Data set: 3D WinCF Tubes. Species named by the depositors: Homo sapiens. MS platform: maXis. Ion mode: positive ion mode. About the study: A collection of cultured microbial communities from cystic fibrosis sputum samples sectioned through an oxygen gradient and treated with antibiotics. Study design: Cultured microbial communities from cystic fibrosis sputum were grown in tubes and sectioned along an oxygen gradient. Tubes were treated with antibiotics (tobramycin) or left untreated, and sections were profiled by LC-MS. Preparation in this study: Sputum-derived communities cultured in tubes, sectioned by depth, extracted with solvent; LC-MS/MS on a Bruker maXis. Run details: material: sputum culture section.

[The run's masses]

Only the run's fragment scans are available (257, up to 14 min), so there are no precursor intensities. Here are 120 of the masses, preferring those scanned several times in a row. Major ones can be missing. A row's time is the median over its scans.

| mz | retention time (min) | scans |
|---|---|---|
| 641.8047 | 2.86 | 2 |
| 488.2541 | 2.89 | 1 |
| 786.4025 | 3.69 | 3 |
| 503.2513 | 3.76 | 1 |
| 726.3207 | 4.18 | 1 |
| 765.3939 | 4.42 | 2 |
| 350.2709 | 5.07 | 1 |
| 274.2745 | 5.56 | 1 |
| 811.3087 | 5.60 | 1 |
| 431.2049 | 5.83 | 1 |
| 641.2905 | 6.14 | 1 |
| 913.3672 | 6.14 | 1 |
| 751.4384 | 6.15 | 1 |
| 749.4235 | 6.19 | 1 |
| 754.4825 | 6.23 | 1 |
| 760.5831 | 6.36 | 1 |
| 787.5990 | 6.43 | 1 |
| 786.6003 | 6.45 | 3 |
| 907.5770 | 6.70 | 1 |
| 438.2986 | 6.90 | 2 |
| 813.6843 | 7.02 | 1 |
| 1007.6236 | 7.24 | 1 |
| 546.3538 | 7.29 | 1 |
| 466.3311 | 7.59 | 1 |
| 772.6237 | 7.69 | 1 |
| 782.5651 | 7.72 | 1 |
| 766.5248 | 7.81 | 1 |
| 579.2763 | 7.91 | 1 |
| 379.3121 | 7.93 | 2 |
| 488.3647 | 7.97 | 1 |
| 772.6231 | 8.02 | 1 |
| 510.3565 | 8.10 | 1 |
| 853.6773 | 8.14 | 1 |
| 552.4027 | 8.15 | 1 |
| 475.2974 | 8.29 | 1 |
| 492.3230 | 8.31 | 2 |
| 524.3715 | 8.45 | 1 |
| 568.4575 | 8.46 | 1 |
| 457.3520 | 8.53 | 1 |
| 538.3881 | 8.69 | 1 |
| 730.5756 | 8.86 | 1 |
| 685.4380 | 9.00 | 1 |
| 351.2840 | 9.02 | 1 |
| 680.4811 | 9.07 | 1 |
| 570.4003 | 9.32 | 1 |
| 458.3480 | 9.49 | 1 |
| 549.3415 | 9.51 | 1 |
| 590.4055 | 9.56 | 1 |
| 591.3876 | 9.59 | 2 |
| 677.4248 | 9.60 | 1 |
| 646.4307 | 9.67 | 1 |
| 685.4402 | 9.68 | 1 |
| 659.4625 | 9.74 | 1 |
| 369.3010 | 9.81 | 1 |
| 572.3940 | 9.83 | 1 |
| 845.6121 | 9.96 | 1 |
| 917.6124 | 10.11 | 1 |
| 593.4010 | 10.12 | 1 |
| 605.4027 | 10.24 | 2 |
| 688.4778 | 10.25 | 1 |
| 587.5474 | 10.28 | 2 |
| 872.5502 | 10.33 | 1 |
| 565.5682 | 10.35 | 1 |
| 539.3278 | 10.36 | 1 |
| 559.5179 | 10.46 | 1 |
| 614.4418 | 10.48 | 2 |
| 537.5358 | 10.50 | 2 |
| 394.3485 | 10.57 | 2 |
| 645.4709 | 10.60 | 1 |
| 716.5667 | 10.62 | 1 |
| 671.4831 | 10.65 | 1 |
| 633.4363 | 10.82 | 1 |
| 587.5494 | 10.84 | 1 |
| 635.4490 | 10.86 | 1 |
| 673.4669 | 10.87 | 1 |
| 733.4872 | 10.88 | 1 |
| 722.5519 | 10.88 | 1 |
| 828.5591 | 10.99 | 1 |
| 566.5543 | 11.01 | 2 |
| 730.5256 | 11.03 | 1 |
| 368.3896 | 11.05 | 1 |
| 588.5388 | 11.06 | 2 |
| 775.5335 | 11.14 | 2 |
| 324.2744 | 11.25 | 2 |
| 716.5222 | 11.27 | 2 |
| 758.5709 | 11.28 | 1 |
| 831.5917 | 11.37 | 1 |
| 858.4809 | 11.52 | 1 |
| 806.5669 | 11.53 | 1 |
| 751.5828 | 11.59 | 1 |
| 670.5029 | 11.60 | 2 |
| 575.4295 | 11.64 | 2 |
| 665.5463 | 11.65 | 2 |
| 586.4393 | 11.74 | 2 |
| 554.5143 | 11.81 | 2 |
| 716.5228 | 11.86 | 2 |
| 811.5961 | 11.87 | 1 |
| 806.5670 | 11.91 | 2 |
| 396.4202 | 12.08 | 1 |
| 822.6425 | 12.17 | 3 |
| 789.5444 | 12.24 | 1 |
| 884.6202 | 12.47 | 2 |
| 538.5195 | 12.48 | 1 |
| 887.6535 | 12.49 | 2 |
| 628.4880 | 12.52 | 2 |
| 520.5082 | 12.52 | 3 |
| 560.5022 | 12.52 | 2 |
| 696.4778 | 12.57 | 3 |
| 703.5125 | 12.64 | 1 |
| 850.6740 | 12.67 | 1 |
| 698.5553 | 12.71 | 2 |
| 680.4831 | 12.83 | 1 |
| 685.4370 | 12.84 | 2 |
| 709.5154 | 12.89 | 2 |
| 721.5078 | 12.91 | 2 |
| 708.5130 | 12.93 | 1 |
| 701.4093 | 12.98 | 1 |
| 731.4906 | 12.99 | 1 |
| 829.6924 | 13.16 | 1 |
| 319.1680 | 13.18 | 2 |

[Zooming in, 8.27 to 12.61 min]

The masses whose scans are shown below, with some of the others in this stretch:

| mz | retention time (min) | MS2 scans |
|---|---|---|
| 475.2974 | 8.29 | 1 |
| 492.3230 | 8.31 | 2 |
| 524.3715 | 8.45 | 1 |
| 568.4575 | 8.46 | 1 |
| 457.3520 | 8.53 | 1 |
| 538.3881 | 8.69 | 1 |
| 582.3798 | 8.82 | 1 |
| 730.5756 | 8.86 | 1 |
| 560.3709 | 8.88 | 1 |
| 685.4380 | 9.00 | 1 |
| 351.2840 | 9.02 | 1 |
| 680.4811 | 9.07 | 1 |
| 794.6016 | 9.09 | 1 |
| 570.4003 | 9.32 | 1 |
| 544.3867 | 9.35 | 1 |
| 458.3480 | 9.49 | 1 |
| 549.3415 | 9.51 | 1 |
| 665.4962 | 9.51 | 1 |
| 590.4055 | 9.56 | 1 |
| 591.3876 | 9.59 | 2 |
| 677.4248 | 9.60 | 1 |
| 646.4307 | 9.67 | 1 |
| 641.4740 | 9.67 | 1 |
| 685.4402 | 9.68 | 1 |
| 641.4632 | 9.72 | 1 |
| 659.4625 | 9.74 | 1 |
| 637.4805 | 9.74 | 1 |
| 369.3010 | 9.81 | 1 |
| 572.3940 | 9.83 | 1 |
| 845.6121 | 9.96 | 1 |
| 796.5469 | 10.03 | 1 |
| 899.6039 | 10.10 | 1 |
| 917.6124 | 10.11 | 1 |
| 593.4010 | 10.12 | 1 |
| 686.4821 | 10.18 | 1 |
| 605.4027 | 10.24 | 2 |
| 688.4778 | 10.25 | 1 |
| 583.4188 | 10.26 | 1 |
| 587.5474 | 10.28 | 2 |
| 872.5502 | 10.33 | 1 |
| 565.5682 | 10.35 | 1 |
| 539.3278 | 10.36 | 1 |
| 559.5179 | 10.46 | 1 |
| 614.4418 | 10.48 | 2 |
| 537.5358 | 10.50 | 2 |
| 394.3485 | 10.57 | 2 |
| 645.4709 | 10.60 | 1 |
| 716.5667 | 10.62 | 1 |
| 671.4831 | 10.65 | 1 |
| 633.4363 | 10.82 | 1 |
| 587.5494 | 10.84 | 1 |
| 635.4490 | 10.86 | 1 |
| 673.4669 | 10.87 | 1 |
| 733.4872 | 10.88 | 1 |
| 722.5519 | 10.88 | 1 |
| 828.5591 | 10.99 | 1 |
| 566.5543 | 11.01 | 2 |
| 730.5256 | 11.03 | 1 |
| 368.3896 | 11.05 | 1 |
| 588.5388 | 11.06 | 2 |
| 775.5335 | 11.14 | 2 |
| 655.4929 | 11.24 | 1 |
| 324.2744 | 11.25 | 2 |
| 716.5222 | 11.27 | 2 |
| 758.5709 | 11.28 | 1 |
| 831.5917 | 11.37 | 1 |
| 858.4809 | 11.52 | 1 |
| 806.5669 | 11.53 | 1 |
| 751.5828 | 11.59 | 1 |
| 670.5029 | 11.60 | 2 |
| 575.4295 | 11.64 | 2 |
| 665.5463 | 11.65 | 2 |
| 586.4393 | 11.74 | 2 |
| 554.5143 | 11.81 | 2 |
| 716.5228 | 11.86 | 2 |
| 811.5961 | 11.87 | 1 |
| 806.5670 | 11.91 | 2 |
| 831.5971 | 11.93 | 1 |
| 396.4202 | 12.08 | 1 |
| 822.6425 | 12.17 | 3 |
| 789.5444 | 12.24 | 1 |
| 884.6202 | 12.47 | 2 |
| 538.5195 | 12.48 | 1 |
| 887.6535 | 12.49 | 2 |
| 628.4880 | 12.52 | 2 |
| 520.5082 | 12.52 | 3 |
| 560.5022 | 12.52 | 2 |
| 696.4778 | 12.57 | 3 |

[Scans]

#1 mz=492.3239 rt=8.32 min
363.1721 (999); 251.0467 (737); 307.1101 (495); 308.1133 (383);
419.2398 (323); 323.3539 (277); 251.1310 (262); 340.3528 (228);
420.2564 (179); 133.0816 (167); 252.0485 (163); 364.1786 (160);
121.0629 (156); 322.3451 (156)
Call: Tentative composition C28H47NO4P+. This ion alone may not settle the call.

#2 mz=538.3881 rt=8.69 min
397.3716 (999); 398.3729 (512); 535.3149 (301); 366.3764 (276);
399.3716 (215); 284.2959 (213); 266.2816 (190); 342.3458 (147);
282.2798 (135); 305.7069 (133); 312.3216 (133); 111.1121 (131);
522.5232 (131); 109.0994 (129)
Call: Tentative composition C27H57NO7P+.

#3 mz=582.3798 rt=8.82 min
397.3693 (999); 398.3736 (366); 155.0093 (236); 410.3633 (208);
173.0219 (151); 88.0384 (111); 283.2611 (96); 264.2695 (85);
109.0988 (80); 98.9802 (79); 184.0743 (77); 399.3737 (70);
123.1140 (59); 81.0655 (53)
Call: A weak lead: LPS 22:0, C28H56NO9P, [M+H]+. Confidence 0.65.
Peak assignments: 410.3633 C25H48NO3+; 397.3693 C25H49O3+; 283.2611 C18H35O2+; 264.2695 C18H34N+; 155.0093 C3H8O5P+; 88.0384 C3H6NO2+

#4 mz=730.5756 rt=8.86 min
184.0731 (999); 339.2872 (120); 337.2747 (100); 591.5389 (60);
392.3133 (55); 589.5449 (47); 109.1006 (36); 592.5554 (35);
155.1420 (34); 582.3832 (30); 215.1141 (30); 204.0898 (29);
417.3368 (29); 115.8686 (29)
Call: Tentative composition C41H81NO7P+. Confidence 0.81. Class: Glycerophospholipids.
Peak assignments: 392.3133 C24H42NO3+; 339.2872 C21H39O3+

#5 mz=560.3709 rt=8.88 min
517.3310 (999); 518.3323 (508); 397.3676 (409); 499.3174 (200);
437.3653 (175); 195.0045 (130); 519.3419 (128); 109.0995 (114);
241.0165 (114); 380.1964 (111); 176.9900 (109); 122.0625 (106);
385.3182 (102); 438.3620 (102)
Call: A weak lead: PE 24:1, C29H56NO8P, [M+H-H2O]+. Confidence 0.58.
Peak assignments: 519.3419 C27H52O7P+ (loss of C2H3N); 517.3310 C27H50O7P+ (loss of C2H5N); 499.3174 C27H48O6P+ (loss of C2H7NO); 397.3676 C25H49O3+; 195.0045 C5H8O6P+; 109.0995 C8H13+

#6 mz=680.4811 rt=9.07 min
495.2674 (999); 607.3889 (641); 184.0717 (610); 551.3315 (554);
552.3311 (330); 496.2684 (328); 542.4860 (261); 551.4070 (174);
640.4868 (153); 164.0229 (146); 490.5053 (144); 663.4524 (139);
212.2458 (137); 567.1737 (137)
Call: Tentative composition C42H67NO4P+. Confidence 0.84. Class: Organic phosphoric acids and derivatives. This scan alone may not settle the call.
Peak assignments: 663.4524 C42H64O4P+ (loss of NH3); 607.3889 C38H56O4P+ (loss of C4H11N); 551.3315 C34H48O4P+; 495.2674 C30H40O4P+

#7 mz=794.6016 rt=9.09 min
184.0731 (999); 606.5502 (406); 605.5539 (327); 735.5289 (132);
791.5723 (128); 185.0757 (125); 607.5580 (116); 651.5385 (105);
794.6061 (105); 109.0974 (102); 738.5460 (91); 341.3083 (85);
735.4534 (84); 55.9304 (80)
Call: A weak lead: PC O-38:5, C46H84NO7P, [M+H]+. Confidence 0.58.
Peak assignments: 794.6061 C46H85NO7P+ (precursor); 738.5460 C42H77NO7P+ (loss of C4H8); 735.5289 C43H76O7P+ (loss of C3H9N)

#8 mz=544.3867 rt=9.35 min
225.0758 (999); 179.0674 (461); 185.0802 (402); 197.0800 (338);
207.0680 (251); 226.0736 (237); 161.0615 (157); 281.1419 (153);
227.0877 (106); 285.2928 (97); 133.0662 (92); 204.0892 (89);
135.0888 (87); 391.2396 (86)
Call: Tentative composition C29H54NO8+. This scan alone may not settle the call. Confidence 0.72.
Peak assignments: 225.0758 C11H13O5+; 197.0800 C10H13O4+; 185.0802 C9H13O4+

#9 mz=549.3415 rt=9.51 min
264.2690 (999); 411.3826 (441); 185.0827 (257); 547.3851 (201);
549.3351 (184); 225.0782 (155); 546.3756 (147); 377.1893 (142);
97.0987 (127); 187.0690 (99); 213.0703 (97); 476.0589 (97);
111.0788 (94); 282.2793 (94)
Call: Tentative composition C29H50NaO8+. This ion alone may not settle the call. Some main peaks are unassigned, so the spectrum may be mixed.

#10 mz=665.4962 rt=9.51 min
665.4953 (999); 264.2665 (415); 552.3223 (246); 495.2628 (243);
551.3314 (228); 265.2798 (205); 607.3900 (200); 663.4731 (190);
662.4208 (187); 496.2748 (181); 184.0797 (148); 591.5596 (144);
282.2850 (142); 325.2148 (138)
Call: Tentative composition C35H71NO8P+. The selected precursor is its M+1 isotope peak.

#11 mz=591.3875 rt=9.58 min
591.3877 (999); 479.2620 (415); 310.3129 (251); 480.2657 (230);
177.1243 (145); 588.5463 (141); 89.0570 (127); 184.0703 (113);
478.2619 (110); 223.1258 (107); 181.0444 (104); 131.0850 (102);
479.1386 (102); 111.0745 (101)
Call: Tentative composition C34H55O8+. This scan alone may not settle the call.

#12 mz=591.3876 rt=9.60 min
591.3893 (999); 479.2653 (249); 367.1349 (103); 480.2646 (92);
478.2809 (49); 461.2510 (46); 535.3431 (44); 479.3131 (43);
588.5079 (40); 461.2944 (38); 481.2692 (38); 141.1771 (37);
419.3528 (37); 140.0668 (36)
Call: Tentative composition C34H55O8+. This scan alone may not settle the call.

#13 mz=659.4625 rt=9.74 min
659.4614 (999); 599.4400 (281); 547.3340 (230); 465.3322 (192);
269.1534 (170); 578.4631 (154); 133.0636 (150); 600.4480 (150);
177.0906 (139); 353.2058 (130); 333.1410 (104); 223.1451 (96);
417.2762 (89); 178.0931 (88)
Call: Likely formula C36H64N2O7 ([M+Na]+, ion C36H64N2NaO7+). This scan alone may not settle the call. Confidence 0.80.
Peak assignments: 659.4614 C36H64N2NaO7+ (precursor); 547.3340 C28H48N2NaO7+; 417.2762 C24H37N2O4+; 269.1534 C18H21O2+; 177.0906 C11H13O2+; 133.0636 C9H9O+

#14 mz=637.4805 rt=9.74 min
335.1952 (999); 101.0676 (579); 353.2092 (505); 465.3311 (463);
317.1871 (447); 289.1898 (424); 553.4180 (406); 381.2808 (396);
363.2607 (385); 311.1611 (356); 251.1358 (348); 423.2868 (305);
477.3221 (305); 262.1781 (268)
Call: Appears at about the same time as scan 13, and the two masses fit one molecule, C36H64N2O7, as [M+Na]+ there and [M+H]+ here. So this ion is probably C36H65N2O7+.
Peak assignments: 553.4180 C31H57N2O6+ (loss of C5H8O); 477.3221 C28H45O6+; 465.3311 C26H45N2O5+; 423.2868 C23H39N2O5+; 381.2808 C19H41O7+; 335.1952 C18H27N2O4+; 289.1898 C17H25N2O2+; 262.1781 C16H24NO2+

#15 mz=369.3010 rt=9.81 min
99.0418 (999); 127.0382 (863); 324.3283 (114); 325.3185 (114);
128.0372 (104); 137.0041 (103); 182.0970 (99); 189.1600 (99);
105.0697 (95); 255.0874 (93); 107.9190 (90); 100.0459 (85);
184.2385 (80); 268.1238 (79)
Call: Tentative composition C22H41O4+. This scan alone may not settle the call. Some main peaks are unassigned, so the spectrum may be mixed.

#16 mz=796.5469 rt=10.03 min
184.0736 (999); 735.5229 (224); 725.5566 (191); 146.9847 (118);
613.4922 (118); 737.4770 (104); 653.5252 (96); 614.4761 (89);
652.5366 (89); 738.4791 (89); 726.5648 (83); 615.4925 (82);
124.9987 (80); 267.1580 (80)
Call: Likely formula C44H78NO9P ([M+H]+, ion C44H79NO9P+). Confidence 0.75. Class: Glycerophospholipids.
Peak assignments: 737.4770 C41H70O9P+ (loss of C3H9N); 653.5252 C39H74O5P+; 267.1580 C15H23O4+; 146.9847 C4H4O4P+; 124.9987 C2H6O4P+

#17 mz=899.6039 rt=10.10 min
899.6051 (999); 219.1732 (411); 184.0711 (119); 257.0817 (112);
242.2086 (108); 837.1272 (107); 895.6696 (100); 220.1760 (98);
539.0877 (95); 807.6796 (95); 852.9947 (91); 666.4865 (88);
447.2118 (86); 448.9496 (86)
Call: Tentative composition C56H83O9+. This ion alone may not settle the call.

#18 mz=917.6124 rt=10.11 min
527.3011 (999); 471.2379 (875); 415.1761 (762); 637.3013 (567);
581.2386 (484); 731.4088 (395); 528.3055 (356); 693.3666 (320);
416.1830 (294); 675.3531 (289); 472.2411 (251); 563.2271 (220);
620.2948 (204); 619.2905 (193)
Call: [M+H]+ of C56H84O10; best candidate, uncertain: CC(C)(C)c1cc(CCC(=O)OCC(CO)(COC(=O)CCc2cc(C(C)(C)C)c(O)c(C(C)(C)C)c2)COC(=O)CCc2cc(C(C)(C)C)c(O)c(C(C)(C)C)c2)cc(C(C)(C)C)c1O. This scan alone may not settle the call. Confidence 0.65.
Peak assignments: 731.4088 C44H59O9+; 693.3666 C40H53O10+; 675.3531 C40H51O9+; 637.3013 C36H45O10+; 619.2905 C36H43O9+; 581.2386 C32H37O10+; 563.2271 C32H35O9+; 527.3011 C31H43O7+; 471.2379 C27H35O7+; 415.1761 C23H27O7+
Possible structures for C56H84O10 [M+H]+ (probability): 0.65 CC(C)(C)c1cc(CCC(=O)OCC(CO)(COC(=O)CCc2cc(C(C)(C)C)c(O)c(C(C)(C)C)c2)COC(=O)CCc2cc(C(C)(C)C)c(O)c(C(C)(C)C)c2)cc(C(C)(C)C)c1O; 0.35 something else

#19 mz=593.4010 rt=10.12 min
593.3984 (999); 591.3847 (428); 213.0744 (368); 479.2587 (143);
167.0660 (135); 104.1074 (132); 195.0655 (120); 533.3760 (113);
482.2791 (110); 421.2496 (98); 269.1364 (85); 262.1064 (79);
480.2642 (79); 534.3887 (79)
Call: Composition C32H58NaO8+; not identified further. This scan alone may not settle the call.

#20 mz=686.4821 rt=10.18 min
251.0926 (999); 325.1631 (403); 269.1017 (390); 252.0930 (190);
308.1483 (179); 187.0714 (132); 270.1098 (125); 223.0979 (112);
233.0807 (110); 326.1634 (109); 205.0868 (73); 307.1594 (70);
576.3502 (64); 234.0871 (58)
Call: Tentative composition C37H68NO10+. This ion alone may not settle the call. Confidence 0.63.
Peak assignments: 325.1631 C17H25O6+; 308.1483 C16H22NO5+; 270.1098 C16H16NO3+; 269.1017 C13H17O6+; 233.0807 C13H13O4+; 205.0868 C12H13O3+

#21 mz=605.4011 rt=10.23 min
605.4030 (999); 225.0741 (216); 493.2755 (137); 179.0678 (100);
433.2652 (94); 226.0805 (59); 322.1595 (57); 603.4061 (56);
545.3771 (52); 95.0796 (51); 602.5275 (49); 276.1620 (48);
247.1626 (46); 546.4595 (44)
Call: Tentative composition C33H58NaO8+. This scan alone may not settle the call.

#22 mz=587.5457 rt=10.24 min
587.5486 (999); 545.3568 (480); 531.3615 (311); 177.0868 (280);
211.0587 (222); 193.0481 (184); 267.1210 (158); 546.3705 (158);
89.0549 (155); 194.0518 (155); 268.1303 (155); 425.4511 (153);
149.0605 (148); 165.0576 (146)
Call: Composition C36H72N2NaO2+; not identified further. This ion alone may not settle the call.

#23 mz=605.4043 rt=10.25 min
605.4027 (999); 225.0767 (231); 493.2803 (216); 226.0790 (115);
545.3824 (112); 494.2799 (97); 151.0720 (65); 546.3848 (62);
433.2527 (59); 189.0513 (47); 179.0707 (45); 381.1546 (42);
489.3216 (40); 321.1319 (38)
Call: Tentative composition C33H58NaO8+. Confidence 0.69.
Peak assignments: 605.4027 C33H58NaO8+ (precursor); 433.2527 C23H38NaO6+; 225.0767 C11H13O5+; 189.0513 C9H10NaO3+; 179.0707 C10H11O3+; 151.0720 C7H12NaO2+

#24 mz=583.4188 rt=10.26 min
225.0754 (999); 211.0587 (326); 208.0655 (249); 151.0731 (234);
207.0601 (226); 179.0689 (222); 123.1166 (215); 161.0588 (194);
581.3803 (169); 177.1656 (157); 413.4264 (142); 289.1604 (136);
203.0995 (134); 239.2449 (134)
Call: Tentative composition C33H59O8+. This ion alone may not settle the call.

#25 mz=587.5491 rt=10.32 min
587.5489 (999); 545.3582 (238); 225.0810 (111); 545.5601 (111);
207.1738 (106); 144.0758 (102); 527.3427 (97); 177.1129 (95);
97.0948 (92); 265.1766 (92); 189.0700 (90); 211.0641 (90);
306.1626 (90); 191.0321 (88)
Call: Composition C36H72N2NaO2+; not identified further. This ion alone may not settle the call.

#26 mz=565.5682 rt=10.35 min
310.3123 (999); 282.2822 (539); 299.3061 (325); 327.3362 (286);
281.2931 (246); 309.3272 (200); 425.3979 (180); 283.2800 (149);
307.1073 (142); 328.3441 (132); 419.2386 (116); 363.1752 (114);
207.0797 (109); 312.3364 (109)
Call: Tentative composition C36H73N2O2+.

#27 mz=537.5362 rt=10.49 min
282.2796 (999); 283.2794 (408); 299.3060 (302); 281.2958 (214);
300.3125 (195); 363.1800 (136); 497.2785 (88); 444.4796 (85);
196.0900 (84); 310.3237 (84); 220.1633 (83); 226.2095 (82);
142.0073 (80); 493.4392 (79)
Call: Tentative composition C34H69N2O2+. Confidence 0.62.
Peak assignments: 299.3060 C18H39N2O+; 282.2796 C18H36NO+; 281.2958 C18H37N2+
Possible structures for C34H68N2O2 [M+H]+ (probability): 0.21 N-[2-(hexadecanoylamino)ethyl]hexadecanamide, CCCCCCCCCCCCCCCC(=O)NCCNC(=O)CCCCCCCCCCCCCCC; 0.79 something else

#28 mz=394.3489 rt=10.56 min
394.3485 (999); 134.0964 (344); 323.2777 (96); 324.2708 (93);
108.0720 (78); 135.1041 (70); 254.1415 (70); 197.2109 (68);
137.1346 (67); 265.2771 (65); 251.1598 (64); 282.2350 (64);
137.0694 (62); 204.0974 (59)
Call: Composition C28H44N+; not identified further. This scan alone may not settle the call.

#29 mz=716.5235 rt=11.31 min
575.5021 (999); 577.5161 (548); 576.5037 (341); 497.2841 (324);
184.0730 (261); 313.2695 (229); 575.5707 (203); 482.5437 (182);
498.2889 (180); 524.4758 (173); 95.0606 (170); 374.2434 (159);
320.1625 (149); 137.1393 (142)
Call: Tentative composition C39H75NO8P+. Confidence 0.84. Class: Glycerophospholipids.
Peak assignments: 577.5161 C37H69O4+; 575.5021 C37H67O4+

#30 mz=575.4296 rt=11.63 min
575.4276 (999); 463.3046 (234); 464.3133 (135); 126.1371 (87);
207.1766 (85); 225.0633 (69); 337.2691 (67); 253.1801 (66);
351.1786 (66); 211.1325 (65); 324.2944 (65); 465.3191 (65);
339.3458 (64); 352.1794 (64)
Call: Tentative composition C33H60NaO6+. This scan alone may not settle the call.

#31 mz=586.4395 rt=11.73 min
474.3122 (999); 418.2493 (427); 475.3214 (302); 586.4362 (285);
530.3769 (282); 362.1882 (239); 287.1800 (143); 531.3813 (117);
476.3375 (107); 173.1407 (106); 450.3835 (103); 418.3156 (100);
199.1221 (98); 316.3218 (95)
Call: Tentative composition C38H56N3O2+. This scan alone may not settle the call. Confidence 0.70.
Peak assignments: 586.4362 C38H56N3O2+ (precursor); 530.3769 C34H48N3O2+ (loss of C4H8); 474.3122 C30H40N3O2+; 450.3835 C30H48N3+; 418.2493 C26H32N3O2+; 362.1882 C22H24N3O2+; 316.3218 C19H42NO2+; 287.1800 C22H23+; 199.1221 C13H15N2+

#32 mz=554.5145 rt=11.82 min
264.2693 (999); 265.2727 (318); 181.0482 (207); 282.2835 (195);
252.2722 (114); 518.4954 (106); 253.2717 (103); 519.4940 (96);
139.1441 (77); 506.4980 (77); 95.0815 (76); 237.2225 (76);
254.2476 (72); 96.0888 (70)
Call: Likely formula C34H67NO4 ([M+H]+, ion C34H68NO4+). Confidence 0.83. Class: Sphingolipids.
Peak assignments: 518.4954 C34H64NO2+ (loss of 2 H2O); 264.2693 C18H34N+; 254.2476 C16H32NO+; 237.2225 C16H29O+

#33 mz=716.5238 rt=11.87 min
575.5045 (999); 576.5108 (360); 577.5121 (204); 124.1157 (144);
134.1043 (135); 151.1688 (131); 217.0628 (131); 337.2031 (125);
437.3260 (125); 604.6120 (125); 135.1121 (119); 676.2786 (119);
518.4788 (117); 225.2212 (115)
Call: Tentative composition C39H75NO8P+. Confidence 0.83. Class: Glycerophospholipids.
Peak assignments: 575.5045 C37H67O4+; 437.3260 C26H45O5+; 225.2212 C15H29O+

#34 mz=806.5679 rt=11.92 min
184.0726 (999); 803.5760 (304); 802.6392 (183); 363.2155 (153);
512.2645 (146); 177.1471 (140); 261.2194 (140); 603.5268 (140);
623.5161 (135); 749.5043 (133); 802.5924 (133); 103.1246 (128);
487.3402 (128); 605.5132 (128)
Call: Likely formula C46H80NO8P ([M+H]+, ion C46H81NO8P+). Confidence 0.75. Class: Glycerophospholipids.
Peak assignments: 749.5043 C43H74O8P+ (loss of C3H7N); 605.5132 C38H69O5+; 363.2155 C21H31O5+; 261.2194 C18H29O+; 177.1471 C9H21O3+

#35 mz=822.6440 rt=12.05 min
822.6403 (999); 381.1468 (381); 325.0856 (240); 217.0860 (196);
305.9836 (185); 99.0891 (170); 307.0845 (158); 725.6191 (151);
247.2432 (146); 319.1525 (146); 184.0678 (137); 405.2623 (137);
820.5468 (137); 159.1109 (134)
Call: Composition C46H89NNaO9+; not identified further. This ion alone may not settle the call.

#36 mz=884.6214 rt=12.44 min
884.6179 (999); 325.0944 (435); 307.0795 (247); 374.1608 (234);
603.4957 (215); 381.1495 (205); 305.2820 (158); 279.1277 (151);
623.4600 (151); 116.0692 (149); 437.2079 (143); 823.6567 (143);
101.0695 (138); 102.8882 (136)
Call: By mass alone: 116.0692 C5H10NO2+, 101.0695 C4H9N2O+.

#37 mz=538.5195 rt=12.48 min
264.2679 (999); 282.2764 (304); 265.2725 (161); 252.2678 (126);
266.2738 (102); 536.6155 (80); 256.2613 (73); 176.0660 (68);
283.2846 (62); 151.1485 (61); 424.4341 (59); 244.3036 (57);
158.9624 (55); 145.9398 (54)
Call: The fragments point to ceramide: Cer 18:1;O2/16:0, C34H67NO3, [M+H]+.
Peak assignments: 282.2764 C18H36NO+; 264.2679 C18H34N+; 256.2613 C16H34NO+; 252.2678 C17H34N+; 151.1485 C11H19+

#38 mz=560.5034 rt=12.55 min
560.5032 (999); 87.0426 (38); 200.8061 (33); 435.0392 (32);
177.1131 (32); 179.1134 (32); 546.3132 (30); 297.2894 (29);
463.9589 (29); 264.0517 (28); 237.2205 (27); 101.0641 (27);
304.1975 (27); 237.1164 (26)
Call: Comes out with scan 37, and together they fit one molecule, C34H67NO3, as [M+H]+ there and [M+Na]+ here. The ion is then C34H67NNaO3+.

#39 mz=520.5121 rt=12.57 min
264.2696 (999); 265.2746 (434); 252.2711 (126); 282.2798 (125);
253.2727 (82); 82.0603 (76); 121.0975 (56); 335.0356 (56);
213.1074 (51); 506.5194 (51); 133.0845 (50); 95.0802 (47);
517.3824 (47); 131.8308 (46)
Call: Appears at about the same time as scan 37, and the two masses fit one molecule, C34H67NO3, as [M+H]+ there and [M+H-H2O]+ here. The ion is then C34H66NO2+.
Peak assignments: 282.2798 C18H36NO+; 264.2696 C18H34N+

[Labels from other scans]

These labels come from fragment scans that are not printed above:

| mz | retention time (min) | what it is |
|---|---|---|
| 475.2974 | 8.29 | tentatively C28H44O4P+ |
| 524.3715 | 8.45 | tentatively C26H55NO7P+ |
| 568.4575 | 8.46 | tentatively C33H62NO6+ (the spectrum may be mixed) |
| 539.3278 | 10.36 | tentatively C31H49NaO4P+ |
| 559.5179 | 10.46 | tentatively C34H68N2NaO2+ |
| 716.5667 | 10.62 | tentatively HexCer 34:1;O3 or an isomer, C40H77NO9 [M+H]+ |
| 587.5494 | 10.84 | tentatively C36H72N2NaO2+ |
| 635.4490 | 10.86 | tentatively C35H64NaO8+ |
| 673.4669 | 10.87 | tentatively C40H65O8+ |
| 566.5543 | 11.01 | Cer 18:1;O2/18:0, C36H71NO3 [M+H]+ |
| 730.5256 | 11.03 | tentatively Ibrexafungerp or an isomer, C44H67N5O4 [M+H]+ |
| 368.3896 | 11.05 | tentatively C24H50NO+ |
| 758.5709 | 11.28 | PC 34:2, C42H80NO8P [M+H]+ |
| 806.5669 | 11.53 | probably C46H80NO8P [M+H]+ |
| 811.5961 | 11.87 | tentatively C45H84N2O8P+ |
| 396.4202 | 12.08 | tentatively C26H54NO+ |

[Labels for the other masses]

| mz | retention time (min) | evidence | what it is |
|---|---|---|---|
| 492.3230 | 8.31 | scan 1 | tentatively C28H47NO4P+ |
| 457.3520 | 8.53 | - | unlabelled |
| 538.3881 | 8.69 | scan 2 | tentatively C27H57NO7P+ |
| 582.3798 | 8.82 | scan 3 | tentatively LPS 22:0, C28H56NO9P [M+H]+ |
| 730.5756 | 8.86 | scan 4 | tentatively C41H81NO7P+ |
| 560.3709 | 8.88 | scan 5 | tentatively PE 24:1, C29H56NO8P [M+H-H2O]+ |
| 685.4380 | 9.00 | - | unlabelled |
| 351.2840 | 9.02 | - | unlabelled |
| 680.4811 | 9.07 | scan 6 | tentatively C42H67NO4P+ |
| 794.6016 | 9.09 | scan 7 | tentatively PC O-38:5, C46H84NO7P [M+H]+ |
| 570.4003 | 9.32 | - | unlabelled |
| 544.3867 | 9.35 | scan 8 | tentatively C29H54NO8+ |
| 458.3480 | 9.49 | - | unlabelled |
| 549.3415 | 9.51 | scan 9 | tentatively C29H50NaO8+ (the spectrum may be mixed) |
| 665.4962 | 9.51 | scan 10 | perhaps an isotope peak of C35H71NO8P+ |
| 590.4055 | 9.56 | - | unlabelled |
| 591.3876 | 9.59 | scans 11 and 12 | tentatively C34H55O8+ |
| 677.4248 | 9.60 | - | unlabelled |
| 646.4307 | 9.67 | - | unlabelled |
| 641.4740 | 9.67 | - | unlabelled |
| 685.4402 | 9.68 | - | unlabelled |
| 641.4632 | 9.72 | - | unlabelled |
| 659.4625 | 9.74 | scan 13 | probably C36H64N2O7 [M+Na]+ |
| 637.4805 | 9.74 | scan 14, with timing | probably [M+H]+ of the molecule that gives 659.4625 (C36H64N2O7) |
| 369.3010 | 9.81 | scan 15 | tentatively C22H41O4+ (the spectrum may be mixed) |
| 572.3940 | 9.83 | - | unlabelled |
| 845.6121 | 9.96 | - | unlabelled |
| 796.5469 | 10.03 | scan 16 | probably C44H78NO9P [M+H]+ |
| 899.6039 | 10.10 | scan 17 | tentatively C56H83O9+ |
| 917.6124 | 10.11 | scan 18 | tentatively CC(C)(C)c1cc(CCC(=O)OCC(CO)(COC(=O)CCc2cc(C(C)(C)C)c(O)c(C(C)(C)C)c2)COC(=O)CCc2cc(C(C)(C)C)c(O)c(C(C)(C)C)c2)cc(C(C)(C)C)c1O, C56H84O10 [M+H]+, usually a lab contaminant |
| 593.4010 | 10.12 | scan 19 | probably C32H58NaO8+ |
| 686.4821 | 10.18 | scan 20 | tentatively C37H68NO10+ |
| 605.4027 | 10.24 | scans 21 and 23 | tentatively C33H58NaO8+ |
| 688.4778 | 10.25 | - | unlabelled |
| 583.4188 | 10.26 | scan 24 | tentatively C33H59O8+ |
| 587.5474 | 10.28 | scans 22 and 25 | probably C36H72N2NaO2+ |
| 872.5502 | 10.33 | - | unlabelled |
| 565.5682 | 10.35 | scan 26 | tentatively C36H73N2O2+ |
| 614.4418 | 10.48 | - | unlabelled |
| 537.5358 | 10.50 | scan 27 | tentatively C34H69N2O2+ |
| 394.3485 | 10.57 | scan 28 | probably C28H44N+ |
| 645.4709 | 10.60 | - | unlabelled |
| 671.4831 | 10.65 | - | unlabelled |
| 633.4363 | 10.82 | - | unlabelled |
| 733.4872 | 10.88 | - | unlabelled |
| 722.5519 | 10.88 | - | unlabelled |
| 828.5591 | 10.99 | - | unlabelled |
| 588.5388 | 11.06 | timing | probably [M+Na]+ of the molecule that gives 566.5543 (Cer 18:1;O2/18:0) |
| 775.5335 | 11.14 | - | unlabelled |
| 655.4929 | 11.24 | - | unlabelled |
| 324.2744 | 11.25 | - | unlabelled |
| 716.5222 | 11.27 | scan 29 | tentatively C39H75NO8P+ |
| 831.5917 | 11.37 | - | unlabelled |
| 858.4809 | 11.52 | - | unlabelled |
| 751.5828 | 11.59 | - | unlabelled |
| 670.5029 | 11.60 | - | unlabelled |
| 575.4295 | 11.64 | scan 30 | tentatively C33H60NaO6+ |
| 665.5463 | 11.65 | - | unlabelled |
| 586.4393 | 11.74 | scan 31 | tentatively C38H56N3O2+ |
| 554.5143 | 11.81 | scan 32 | probably C34H67NO4 [M+H]+ |
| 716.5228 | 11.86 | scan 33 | tentatively C39H75NO8P+ |
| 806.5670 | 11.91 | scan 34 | probably C46H80NO8P [M+H]+ |
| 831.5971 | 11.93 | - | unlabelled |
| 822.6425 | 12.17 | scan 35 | probably C46H89NNaO9+ |
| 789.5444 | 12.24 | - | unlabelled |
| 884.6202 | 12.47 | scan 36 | unlabelled |
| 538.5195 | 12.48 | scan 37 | Cer 18:1;O2/16:0, C34H67NO3 [M+H]+ |
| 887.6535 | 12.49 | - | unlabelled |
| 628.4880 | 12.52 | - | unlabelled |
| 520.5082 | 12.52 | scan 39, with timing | probably [M+H-H2O]+ of the molecule that gives 538.5195 (Cer 18:1;O2/16:0) |
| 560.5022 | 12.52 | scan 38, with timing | probably [M+Na]+ of the molecule that gives 538.5195 (Cer 18:1;O2/16:0) |
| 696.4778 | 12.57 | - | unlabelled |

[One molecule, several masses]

- At 9.74 min, 2 masses probably come from one molecule, C36H64N2O7: 659.4625 [M+Na]+ and 637.4805 [M+H]+.
- At 11.01 min, 2 masses probably come from one molecule, Cer 18:1;O2/18:0 (C36H71NO3): 566.5543 [M+H]+ and 588.5388 [M+Na]+.
- At 12.48 min, 3 masses probably come from one molecule, Cer 18:1;O2/16:0 (C34H67NO3): 538.5195 [M+H]+, 560.5022 [M+Na]+ and 520.5082 [M+H-H2O]+.